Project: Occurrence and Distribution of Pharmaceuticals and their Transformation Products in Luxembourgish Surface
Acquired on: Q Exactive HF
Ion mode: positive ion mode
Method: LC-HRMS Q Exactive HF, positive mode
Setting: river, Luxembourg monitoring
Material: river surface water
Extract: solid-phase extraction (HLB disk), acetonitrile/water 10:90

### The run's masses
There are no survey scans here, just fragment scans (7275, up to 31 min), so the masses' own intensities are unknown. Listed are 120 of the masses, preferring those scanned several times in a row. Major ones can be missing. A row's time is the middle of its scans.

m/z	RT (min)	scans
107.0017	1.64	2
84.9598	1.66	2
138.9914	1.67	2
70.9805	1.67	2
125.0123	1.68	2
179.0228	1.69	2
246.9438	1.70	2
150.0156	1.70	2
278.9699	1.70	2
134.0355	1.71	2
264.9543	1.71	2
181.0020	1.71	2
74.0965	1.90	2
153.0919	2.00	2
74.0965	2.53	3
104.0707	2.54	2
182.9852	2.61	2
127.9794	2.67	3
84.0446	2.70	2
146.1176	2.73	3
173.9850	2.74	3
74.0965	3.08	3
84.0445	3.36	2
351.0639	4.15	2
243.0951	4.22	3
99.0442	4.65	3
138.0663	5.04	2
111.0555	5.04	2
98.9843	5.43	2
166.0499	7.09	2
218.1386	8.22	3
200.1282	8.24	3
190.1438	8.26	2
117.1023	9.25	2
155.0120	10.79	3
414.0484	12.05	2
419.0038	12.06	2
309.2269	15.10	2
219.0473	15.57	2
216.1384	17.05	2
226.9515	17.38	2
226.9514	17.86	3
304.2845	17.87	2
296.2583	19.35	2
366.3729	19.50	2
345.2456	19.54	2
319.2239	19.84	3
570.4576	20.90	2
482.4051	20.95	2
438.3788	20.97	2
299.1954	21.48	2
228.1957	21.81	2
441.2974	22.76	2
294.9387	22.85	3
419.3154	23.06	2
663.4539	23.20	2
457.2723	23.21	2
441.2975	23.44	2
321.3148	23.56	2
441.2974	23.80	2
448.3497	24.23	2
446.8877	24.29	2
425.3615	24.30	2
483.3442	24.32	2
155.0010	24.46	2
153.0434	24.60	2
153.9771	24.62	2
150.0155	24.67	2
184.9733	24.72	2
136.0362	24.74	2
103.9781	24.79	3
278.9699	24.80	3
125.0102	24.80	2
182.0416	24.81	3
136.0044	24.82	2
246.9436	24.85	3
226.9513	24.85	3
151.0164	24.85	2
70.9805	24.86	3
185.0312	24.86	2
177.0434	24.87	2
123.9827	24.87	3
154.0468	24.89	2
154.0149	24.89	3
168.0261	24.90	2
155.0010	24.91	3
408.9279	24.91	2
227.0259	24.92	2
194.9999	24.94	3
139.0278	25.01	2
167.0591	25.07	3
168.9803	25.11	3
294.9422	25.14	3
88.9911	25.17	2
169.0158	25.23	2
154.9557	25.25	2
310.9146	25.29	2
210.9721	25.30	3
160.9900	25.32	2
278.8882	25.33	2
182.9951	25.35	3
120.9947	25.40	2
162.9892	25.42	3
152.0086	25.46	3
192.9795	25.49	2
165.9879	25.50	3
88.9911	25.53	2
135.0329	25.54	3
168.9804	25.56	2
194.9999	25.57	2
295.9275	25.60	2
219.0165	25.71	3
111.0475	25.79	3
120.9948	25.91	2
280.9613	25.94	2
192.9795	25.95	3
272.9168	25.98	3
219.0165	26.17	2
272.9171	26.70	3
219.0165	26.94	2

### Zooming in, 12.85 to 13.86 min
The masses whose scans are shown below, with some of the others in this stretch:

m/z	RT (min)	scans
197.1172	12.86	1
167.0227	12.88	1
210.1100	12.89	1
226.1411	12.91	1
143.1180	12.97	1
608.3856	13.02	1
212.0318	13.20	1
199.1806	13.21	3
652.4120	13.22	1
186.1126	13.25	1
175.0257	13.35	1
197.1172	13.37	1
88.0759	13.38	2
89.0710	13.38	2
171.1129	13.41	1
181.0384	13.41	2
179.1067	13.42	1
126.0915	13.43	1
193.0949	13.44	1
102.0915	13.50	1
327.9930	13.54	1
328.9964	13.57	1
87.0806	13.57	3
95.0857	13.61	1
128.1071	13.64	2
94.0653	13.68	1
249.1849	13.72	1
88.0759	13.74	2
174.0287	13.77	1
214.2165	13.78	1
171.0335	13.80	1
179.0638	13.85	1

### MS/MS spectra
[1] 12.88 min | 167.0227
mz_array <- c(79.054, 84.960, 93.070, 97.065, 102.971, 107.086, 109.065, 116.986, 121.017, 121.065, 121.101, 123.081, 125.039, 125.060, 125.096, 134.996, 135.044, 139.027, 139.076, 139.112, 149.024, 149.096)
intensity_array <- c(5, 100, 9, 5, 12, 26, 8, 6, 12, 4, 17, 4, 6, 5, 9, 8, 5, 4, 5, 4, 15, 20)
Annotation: Neutral losses: CH2O2 to 121.017. Formula: undetermined. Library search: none.

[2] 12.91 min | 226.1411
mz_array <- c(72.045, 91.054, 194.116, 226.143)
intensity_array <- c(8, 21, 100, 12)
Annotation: Neutral losses: CH4O to 194.116. By mass alone: 72.045 C3H6NO+. Formula: undetermined. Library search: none.

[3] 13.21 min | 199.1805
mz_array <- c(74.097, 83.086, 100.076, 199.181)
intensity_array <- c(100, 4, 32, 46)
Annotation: C11H23N2O+; most likely C11H22N2O as [M+H]+. No structure assigned. Class: Organic carbonic acids and derivatives.
Candidates for C11H22N2O [M+H]+, with the chance of each: 3-cyclohexyl-1,1-diethylurea, CCN(CC)C(=O)NC1CCCCC1 (0.20); none of these (0.80)
Fragment ions: m/z 199.181 C11H23N2O+ (precursor); m/z 100.076 C5H10NO+ (loss of C6H13N); m/z 83.086 C6H11+ (loss of C5H12N2O); m/z 74.097 C4H12N+ (loss of C7H11NO)

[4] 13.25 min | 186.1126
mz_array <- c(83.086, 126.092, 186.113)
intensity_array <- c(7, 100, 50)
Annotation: Ion formula C9H16NO3+; adduct and structure open.
Fragment ions: m/z 186.113 C9H16NO3+ (precursor); m/z 126.092 C7H12NO+ (loss of C2H4O2); m/z 83.086 C6H11+ (loss of C3H5NO3)

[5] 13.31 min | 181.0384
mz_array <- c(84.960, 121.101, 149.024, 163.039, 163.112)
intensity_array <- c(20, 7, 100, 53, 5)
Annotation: Probably not a sample metabolite as such: calcium adduct ion, CaC4H13O5+.

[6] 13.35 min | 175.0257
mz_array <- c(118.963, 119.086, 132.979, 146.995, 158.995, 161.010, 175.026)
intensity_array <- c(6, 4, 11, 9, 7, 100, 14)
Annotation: Probably not a sample metabolite as such: calcium adduct ion, CaC3H12O4Na+.

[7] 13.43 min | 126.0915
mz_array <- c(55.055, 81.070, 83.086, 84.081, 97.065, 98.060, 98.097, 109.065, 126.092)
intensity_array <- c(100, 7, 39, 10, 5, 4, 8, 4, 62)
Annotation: Ion formula C7H12NO+; adduct and structure open.
Fragment ions: m/z 126.092 C7H12NO+ (precursor); m/z 109.065 C7H9O+ (loss of NH3); m/z 98.097 C6H12N+ (loss of CO); m/z 98.060 C5H8NO+ (loss of C2H4); m/z 97.065 C6H9O+ (loss of CH3N); m/z 84.081 C5H10N+ (loss of C2H2O); m/z 83.086 C6H11+ (loss of HNCO); m/z 81.070 C6H9+ (loss of CH3NO); m/z 55.055 C4H7+ (loss of C3H5NO)

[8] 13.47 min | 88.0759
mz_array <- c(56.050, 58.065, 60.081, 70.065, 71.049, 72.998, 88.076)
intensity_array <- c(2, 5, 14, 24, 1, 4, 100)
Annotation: C4H10NO+; most likely C4H9NO as [M+H]+. No structure assigned.
Candidates for C4H9NO [M+H]+, with the chance of each: 2-methylazetidin-2-ol, CC1(O)CCN1 (0.04); 3-aminobut-3-en-2-ol, C=C(N)C(C)O (0.04); 1-imino-2-methylpropan-2-ol, CC(C)(O)C=N (0.03); none of these (0.89)
Fragment ions: m/z 88.076 C4H10NO+ (precursor); m/z 71.049 C4H7O+ (loss of NH3); m/z 70.065 C4H8N+ (loss of H2O); m/z 60.081 C3H10N+ (loss of CO); m/z 58.065 C3H8N+ (loss of CH2O); m/z 56.050 C3H6N+ (loss of CH4O)

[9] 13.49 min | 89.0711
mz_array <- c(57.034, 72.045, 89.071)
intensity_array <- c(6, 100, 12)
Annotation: Ion formula C3H9N2O+; adduct and structure open. Possibly formed in the source.
Fragment ions: m/z 89.071 C3H9N2O+ (precursor); m/z 72.045 C3H6NO+ (loss of NH3)

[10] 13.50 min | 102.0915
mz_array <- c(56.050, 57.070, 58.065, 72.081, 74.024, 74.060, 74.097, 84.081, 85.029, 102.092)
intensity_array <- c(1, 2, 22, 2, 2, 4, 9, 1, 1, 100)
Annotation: Ion formula C5H12NO+; adduct and structure open.
Fragment ions: m/z 102.092 C5H12NO+ (precursor); m/z 84.081 C5H10N+ (loss of H2O); m/z 74.097 C4H12N+ (loss of CO); m/z 74.060 C3H8NO+ (loss of C2H4); m/z 72.081 C4H10N+ (loss of CH2O); m/z 58.065 C3H8N+ (loss of C2H4O); m/z 57.070 C4H9+ (loss of CH3NO); m/z 56.050 C3H6N+ (loss of C2H6O)

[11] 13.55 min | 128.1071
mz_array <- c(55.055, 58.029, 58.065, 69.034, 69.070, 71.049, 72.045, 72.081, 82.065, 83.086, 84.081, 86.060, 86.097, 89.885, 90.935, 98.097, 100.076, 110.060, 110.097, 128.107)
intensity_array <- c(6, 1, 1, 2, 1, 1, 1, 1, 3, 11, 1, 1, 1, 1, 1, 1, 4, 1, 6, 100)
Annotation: Ion formula C7H14NO+; adduct and structure open.
Fragment ions: m/z 128.107 C7H14NO+ (precursor); m/z 110.097 C7H12N+ (loss of H2O); m/z 100.076 C5H10NO+ (loss of C2H4); m/z 98.097 C6H12N+ (loss of CH2O); m/z 86.097 C5H12N+ (loss of C2H2O); m/z 86.060 C4H8NO+ (loss of C3H6); m/z 84.081 C5H10N+ (loss of C2H4O); m/z 83.086 C6H11+ (loss of CH3NO); m/z 82.065 C5H8N+ (loss of C2H6O); m/z 72.081 C4H10N+ (loss of C3H4O); m/z 72.045 C3H6NO+ (loss of C4H8); m/z 71.049 C4H7O+ (loss of C3H7N); m/z 69.070 C5H9+ (loss of C2H5NO); m/z 69.034 C4H5O+ (loss of C3H9N); m/z 58.065 C3H8N+ (loss of C4H6O); m/z 58.029 C2H4NO+ (loss of C5H10); m/z 55.055 C4H7+ (loss of C3H7NO)

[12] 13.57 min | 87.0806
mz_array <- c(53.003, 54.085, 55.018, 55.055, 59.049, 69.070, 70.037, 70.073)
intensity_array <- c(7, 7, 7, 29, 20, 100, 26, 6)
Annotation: C5H11O+; most likely C5H10O as [M+H]+. No structure assigned. Class: Organooxygen compounds.
Candidates for C5H10O [M+H]+, with the chance of each: Pentanal, CCCCC=O (0.37); Isovaleraldehyde, CC(C)CC=O (0.07); 2-methylbutanal, CCC(C)C=O (0.06); 2-methyl-3-buten-2-ol, C=CC(C)(C)O (0.05); none of these (0.45)
Fragment ions: m/z 69.070 C5H9+ (loss of H2O); m/z 59.049 C3H7O+ (loss of C2H4); m/z 55.055 C4H7+ (loss of CH4O)

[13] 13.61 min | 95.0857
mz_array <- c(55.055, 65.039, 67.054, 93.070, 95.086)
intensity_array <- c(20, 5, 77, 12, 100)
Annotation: Ion formula C7H11+; adduct and structure open.
Fragment ions: m/z 95.086 C7H11+ (precursor); m/z 67.054 C5H7+ (loss of C2H4); m/z 65.039 C5H5+ (loss of C2H6); m/z 55.055 C4H7+ (loss of C3H4)

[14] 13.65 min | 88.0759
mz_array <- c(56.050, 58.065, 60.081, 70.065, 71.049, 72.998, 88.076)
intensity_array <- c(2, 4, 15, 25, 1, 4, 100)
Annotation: C4H10NO+; most likely C4H9NO as [M+H]+. No structure assigned.
Candidates for C4H9NO [M+H]+, with the chance of each: 2-methylazetidin-2-ol, CC1(O)CCN1 (0.04); 3-aminobut-3-en-2-ol, C=C(N)C(C)O (0.04); 1-imino-2-methylpropan-2-ol, CC(C)(O)C=N (0.03); none of these (0.89)
Fragment ions: m/z 88.076 C4H10NO+ (precursor); m/z 71.049 C4H7O+ (loss of NH3); m/z 70.065 C4H8N+ (loss of H2O); m/z 60.081 C3H10N+ (loss of CO); m/z 58.065 C3H8N+ (loss of CH2O); m/z 56.050 C3H6N+ (loss of CH4O)

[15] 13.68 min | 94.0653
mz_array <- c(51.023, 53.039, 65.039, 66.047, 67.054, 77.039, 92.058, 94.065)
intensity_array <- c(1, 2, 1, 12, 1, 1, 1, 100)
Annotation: Ion formula C6H8N+; adduct and structure open. Class: Benzene and substituted derivatives.
Fragment ions: m/z 94.065 C6H8N+ (precursor); m/z 77.039 C6H5+ (loss of NH3); m/z 67.054 C5H7+ (loss of HCN); m/z 65.039 C5H5+ (loss of CH3N); m/z 53.039 C4H5+ (loss of C2H3N); m/z 51.023 C4H3+ (loss of C2H5N)

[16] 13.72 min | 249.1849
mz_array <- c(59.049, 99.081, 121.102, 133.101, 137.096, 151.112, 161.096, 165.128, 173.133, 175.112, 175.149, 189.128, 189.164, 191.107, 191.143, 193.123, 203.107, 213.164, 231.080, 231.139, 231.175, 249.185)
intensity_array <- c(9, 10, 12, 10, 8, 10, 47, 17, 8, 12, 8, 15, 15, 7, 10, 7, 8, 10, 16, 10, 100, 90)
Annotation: C16H25O2+; most likely C16H24O2 as [M+H]+. No structure assigned.
Fragment ions: m/z 249.185 C16H25O2+ (precursor); m/z 231.175 C16H23O+ (loss of H2O); m/z 213.164 C16H21+ (loss of 2 H2O); m/z 193.123 C12H17O2+ (loss of C4H8); m/z 191.143 C13H19O+ (loss of C3H6O); m/z 191.107 C12H15O2+ (loss of C4H10); m/z 189.164 C14H21+ (loss of C2H4O2); m/z 189.128 C13H17O+ (loss of C3H8O); m/z 175.149 C13H19+ (loss of C3H6O2); m/z 175.112 C12H15O+ (loss of C4H10O); m/z 173.133 C13H17+ (loss of C3H8O2); m/z 165.128 C11H17O+ (loss of C5H8O); m/z 161.096 C11H13O+ (loss of C5H12O); m/z 151.112 C10H15O+ (loss of C6H10O); m/z 137.096 C9H13O+ (loss of C7H12O); m/z 133.101 C10H13+ (loss of C6H12O2); m/z 121.102 C9H13+ (loss of C7H12O2); m/z 99.081 C6H11O+ (loss of C10H14O); m/z 59.049 C3H7O+ (loss of C13H18O)

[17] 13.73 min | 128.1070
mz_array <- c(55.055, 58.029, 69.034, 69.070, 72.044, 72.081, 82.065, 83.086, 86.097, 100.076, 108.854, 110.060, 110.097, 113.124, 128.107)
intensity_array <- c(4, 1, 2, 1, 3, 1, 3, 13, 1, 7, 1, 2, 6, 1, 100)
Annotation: Ion formula C7H14NO+; adduct and structure open.
Fragment ions: m/z 128.107 C7H14NO+ (precursor); m/z 110.097 C7H12N+ (loss of H2O); m/z 100.076 C5H10NO+ (loss of C2H4); m/z 86.097 C5H12N+ (loss of C2H2O); m/z 83.086 C6H11+ (loss of CH3NO); m/z 82.065 C5H8N+ (loss of C2H6O); m/z 72.081 C4H10N+ (loss of C3H4O); m/z 72.044 C3H6NO+ (loss of C4H8); m/z 69.070 C5H9+ (loss of C2H5NO); m/z 69.034 C4H5O+ (loss of C3H9N); m/z 58.029 C2H4NO+ (loss of C5H10); m/z 55.055 C4H7+ (loss of C3H7NO)

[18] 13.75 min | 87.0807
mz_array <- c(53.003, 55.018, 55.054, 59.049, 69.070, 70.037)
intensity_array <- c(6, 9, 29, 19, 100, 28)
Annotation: C5H11O+; most likely C5H10O as [M+H]+. No structure assigned. Class: Organooxygen compounds.
Candidates for C5H10O [M+H]+, with the chance of each: Pentanal, CCCCC=O (0.37); Isovaleraldehyde, CC(C)CC=O (0.07); 2-methylbutanal, CCC(C)C=O (0.06); 2-methyl-3-buten-2-ol, C=CC(C)(C)O (0.05); none of these (0.45)
Fragment ions: m/z 69.070 C5H9+ (loss of H2O); m/z 59.049 C3H7O+ (loss of C2H4); m/z 55.054 C4H7+ (loss of CH4O)

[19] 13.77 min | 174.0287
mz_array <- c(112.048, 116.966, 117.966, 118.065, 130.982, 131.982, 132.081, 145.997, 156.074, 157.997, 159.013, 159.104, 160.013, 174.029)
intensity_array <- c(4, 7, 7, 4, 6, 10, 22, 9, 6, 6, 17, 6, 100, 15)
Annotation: Neutral losses: C3H6 to 131.982. Formula: undetermined. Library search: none.

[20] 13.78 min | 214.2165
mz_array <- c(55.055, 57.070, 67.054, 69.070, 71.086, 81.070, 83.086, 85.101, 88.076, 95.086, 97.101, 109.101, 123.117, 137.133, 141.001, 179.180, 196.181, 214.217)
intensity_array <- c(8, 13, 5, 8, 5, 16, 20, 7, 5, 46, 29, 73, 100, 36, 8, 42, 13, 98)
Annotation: Ion formula C13H28NO+; adduct and structure open.
Fragment ions: m/z 214.217 C13H28NO+ (precursor); m/z 179.180 C13H23+ (loss of H2O + NH3); m/z 137.133 C10H17+; m/z 109.101 C8H13+; m/z 97.101 C7H13+ (loss of C6H15NO); m/z 95.086 C7H11+; m/z 88.076 C4H10NO+ (loss of C9H18); m/z 85.101 C6H13+ (loss of C7H15NO); m/z 83.086 C6H11+ (loss of C7H17NO); m/z 81.070 C6H9+; m/z 71.086 C5H11+ (loss of C8H17NO); m/z 69.070 C5H9+ (loss of C8H19NO); m/z 67.054 C5H7+; m/z 57.070 C4H9+ (loss of C9H19NO); m/z 55.055 C4H7+ (loss of C9H21NO)

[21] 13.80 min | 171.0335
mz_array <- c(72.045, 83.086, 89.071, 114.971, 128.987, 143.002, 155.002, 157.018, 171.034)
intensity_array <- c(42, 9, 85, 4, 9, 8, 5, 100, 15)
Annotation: Probably not a sample metabolite as such: calcium adduct ion, CaC7H10NNa+.

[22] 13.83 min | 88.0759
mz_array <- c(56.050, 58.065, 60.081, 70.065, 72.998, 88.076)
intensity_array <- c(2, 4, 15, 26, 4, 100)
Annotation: C4H10NO+; most likely C4H9NO as [M+H]+. No structure assigned.
Candidates for C4H9NO [M+H]+, with the chance of each: 2-(1-Aziridinyl)ethanol, OCCN1CC1 (0.16); butanal oxime, CCCC=NO (0.03); N-propylformamide, CCCNC=O (0.03); none of these (0.78)
Fragment ions: m/z 88.076 C4H10NO+ (precursor); m/z 70.065 C4H8N+ (loss of H2O); m/z 60.081 C3H10N+ (loss of CO); m/z 58.065 C3H8N+ (loss of CH2O); m/z 56.050 C3H6N+ (loss of CH4O)

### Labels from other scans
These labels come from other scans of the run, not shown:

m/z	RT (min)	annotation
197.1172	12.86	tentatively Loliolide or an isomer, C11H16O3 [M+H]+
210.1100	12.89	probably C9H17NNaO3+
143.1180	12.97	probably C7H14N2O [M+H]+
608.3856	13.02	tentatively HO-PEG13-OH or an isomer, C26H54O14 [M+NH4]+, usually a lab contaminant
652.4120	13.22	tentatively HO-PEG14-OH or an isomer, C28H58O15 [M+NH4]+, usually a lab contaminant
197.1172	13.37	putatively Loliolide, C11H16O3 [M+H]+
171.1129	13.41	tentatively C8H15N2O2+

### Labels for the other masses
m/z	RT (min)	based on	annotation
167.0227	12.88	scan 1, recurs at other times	unknown (perhaps background, or a peak's tail)
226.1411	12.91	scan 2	unknown
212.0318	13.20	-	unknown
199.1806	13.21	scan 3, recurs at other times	probably C11H22N2O [M+H]+ (perhaps background, or a peak's tail)
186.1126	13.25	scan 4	C9H16NO3+
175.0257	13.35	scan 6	probably a calcium adduct ion
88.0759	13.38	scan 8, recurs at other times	probably C4H9NO [M+H]+ (perhaps background, or a peak's tail)
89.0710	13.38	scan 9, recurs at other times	C3H9N2O+ (perhaps background, or a peak's tail)
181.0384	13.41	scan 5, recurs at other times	probably a calcium adduct ion (perhaps background, or a peak's tail)
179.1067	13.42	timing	probably [M+H-H2O]+ of the molecule that gives 197.1172 (putatively Loliolide)
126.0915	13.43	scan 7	C7H12NO+
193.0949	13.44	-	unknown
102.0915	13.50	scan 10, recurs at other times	C5H12NO+ (perhaps background, or a peak's tail)
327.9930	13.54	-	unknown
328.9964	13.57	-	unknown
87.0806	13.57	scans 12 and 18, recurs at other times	probably C5H10O [M+H]+ (perhaps background, or a peak's tail)
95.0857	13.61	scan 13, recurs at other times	C7H11+ (perhaps background, or a peak's tail)
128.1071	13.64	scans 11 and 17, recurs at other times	C7H14NO+ (perhaps background, or a peak's tail)
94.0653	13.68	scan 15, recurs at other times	C6H8N+ (perhaps background, or a peak's tail)
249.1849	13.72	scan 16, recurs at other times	probably C16H24O2 [M+H]+ (perhaps background, or a peak's tail)
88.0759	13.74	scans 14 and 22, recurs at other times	probably C4H9NO [M+H]+ (perhaps background, or a peak's tail)
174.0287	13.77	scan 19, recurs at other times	unknown (perhaps background, or a peak's tail)
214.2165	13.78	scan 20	C13H28NO+
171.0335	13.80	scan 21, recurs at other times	probably a calcium adduct ion (perhaps background, or a peak's tail)
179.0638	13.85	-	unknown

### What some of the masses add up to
- At 13.37 min, 2 masses probably come from one molecule, putatively Loliolide (C11H16O3): 197.1172 [M+H]+ and 179.1067 [M+H-H2O]+.